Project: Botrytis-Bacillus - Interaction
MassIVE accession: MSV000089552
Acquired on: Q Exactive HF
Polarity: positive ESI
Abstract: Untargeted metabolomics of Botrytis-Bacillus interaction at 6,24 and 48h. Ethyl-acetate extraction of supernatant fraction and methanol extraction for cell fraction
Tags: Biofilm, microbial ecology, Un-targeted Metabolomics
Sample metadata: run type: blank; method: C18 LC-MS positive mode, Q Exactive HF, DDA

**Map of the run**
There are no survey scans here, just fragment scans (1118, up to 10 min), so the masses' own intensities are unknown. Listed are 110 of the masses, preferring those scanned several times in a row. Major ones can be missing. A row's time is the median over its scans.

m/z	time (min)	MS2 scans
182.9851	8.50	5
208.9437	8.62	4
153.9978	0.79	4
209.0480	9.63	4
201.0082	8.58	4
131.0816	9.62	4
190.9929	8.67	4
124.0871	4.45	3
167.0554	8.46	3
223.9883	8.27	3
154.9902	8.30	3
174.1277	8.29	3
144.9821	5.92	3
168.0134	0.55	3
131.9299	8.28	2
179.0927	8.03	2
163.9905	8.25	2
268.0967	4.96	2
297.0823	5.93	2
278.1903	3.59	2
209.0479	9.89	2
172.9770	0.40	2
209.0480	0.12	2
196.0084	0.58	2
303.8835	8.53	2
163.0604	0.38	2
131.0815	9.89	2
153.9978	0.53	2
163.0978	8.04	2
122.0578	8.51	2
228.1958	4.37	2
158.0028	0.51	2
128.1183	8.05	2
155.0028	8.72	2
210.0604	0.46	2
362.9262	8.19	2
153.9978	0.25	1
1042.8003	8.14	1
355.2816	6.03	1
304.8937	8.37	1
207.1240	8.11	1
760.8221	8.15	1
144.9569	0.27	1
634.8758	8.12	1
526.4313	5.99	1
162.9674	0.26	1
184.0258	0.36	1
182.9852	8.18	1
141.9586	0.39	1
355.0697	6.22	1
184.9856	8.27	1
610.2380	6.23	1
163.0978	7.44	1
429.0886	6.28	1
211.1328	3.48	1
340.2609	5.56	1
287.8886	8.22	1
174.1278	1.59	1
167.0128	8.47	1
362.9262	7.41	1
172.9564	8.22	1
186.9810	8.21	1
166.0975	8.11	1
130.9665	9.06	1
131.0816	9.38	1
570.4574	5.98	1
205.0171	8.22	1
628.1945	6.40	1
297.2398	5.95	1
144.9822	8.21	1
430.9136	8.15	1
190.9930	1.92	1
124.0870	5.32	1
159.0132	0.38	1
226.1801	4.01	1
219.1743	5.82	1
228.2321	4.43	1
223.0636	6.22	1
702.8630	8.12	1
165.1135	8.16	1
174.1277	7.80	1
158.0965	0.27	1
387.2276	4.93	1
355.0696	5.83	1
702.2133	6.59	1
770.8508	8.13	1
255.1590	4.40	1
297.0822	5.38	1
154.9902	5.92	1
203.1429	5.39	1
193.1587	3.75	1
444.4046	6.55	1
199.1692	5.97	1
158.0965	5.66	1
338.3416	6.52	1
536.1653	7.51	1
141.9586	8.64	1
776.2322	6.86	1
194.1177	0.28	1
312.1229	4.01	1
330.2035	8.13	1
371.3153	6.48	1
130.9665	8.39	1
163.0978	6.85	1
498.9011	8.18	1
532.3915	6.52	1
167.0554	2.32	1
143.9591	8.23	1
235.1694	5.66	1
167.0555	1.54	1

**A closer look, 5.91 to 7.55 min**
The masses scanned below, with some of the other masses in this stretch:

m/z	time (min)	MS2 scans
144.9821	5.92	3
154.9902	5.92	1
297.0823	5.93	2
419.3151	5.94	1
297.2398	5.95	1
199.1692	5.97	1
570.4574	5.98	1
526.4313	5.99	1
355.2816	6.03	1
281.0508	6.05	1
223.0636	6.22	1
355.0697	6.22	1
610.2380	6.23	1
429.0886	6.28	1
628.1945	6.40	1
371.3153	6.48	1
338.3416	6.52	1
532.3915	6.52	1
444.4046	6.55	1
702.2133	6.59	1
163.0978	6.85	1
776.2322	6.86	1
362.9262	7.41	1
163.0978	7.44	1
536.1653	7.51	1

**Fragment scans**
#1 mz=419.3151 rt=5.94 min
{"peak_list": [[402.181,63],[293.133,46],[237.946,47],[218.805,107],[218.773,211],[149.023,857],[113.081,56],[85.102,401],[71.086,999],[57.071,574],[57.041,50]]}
C26H43O4+; most likely C26H42O4 as [M+H]+. No structure assigned. Likely class: Benzene and substituted derivatives.
Peak formulas, by exact mass:
149.023 C8H5O3+
85.102 C6H13+
71.086 C5H11+
57.071 C4H9+

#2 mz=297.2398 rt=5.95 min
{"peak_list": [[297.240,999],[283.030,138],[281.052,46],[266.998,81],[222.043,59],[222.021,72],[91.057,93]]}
Likely siloxane background ion.

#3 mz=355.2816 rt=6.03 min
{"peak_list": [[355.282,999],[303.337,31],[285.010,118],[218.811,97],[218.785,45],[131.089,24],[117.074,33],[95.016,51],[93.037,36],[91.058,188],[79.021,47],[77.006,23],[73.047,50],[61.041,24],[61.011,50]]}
Ion formula C19H40NaO4+; adduct and structure open. This ion alone may not settle the call.

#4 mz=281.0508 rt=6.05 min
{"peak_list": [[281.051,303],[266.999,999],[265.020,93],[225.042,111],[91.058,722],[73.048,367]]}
Likely siloxane background ion.

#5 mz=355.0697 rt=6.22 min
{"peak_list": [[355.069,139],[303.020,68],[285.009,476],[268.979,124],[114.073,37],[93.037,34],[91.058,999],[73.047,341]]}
Likely siloxane background ion.

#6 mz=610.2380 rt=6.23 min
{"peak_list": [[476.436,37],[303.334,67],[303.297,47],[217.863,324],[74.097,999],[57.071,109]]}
Low-mass fragments fit 74.097 C4H12N+, 57.071 C4H9+.

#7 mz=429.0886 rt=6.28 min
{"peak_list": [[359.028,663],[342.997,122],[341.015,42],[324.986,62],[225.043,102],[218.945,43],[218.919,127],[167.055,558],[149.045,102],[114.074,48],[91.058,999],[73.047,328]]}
Likely siloxane background ion.

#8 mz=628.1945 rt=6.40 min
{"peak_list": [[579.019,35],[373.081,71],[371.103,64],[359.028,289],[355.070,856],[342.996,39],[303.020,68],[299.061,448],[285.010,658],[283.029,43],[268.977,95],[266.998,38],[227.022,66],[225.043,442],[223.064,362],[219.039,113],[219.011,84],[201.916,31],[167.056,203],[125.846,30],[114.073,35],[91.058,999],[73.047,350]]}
Likely siloxane background ion.

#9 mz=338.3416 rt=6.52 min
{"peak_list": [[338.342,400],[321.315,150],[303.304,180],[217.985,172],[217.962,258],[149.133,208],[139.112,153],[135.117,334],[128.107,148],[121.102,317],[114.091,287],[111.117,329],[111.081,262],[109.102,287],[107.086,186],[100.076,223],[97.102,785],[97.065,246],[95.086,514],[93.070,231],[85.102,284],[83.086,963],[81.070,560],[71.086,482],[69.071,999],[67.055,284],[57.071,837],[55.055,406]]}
C22H44NO+; most likely C22H43NO as [M+H]+. No structure assigned. Likely class: Fatty Acyls.
Peak formulas, by exact mass:
338.342 C22H44NO+ (precursor)
149.133 C11H17+
139.112 C9H15O+
135.117 C10H15+
128.107 C7H14NO+
121.102 C9H13+
114.091 C6H12NO+
111.117 C8H15+
111.081 C7H11O+
109.102 C8H13+
107.086 C8H11+
100.076 C5H10NO+
97.102 C7H13+
97.065 C6H9O+
95.086 C7H11+
93.070 C7H9+
85.102 C6H13+
83.086 C6H11+
81.070 C6H9+
71.086 C5H11+
69.071 C5H9+
67.055 C5H7+
57.071 C4H9+
55.055 C4H7+

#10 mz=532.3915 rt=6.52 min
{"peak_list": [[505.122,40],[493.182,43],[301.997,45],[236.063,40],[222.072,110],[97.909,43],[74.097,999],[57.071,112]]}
Tentative composition C32H55NO3P+. Likely class: Benzene and substituted derivatives. A better scan would help confirm this.
Peak formulas, by exact mass:
57.071 C4H9+

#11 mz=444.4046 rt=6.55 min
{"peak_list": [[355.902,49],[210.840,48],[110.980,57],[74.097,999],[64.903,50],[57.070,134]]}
Tentative composition C26H54NO4+.
Peak formulas, by exact mass:
74.097 C4H12N+
57.070 C4H9+
Ranked candidates for C26H53NO4 [M+H]+:
17% (1-hydroxy-3-octadecoxypropan-2-yl) N-butylcarbamate, CCCCCCCCCCCCCCCCCCOCC(CO)OC(=O)NCCCC
83% something else

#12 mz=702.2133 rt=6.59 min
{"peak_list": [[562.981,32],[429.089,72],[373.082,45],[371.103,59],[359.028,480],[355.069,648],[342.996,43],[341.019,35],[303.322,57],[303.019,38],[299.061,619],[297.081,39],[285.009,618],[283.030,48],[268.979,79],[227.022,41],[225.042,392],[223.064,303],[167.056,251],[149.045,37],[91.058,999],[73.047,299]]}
Likely siloxane background ion.

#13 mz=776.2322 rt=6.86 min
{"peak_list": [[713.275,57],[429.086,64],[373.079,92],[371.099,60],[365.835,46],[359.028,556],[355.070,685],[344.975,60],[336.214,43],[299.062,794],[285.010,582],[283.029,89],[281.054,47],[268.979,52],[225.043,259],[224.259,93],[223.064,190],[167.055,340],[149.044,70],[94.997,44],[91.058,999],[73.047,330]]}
Likely siloxane background ion.

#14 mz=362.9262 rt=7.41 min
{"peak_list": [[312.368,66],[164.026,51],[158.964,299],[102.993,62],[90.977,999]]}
Likely salt cluster ion.

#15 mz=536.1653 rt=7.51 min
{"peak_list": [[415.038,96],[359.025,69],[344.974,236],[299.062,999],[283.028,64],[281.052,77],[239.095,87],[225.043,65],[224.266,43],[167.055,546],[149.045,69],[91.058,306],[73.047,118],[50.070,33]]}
Likely siloxane background ion.

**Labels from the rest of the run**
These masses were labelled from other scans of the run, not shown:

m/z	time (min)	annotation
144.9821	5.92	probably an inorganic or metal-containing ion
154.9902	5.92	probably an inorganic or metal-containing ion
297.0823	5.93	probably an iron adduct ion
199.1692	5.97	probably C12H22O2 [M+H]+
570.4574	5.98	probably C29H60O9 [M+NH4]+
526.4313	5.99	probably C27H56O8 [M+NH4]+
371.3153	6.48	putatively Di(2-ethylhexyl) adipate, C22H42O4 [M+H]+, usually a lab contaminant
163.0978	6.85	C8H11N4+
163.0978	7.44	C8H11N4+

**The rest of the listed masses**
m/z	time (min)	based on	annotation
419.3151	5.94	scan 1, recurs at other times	probably C26H42O4 [M+H]+ (perhaps background, or a peak's tail)
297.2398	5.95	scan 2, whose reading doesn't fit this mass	unknown
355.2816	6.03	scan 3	probably C19H40NaO4+
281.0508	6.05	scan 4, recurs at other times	probably a siloxane background ion (perhaps background, or a peak's tail)
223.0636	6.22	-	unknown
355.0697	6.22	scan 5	probably a siloxane background ion
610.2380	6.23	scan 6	unknown
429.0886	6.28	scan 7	probably a siloxane background ion
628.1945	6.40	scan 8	probably a siloxane background ion
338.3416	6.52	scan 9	probably C22H43NO [M+H]+
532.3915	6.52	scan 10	tentatively C32H55NO3P+
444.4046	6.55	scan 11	tentatively C26H54NO4+
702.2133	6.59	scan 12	probably a siloxane background ion
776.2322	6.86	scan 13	probably a siloxane background ion
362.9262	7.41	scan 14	probably a salt cluster ion
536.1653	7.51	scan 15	probably a siloxane background ion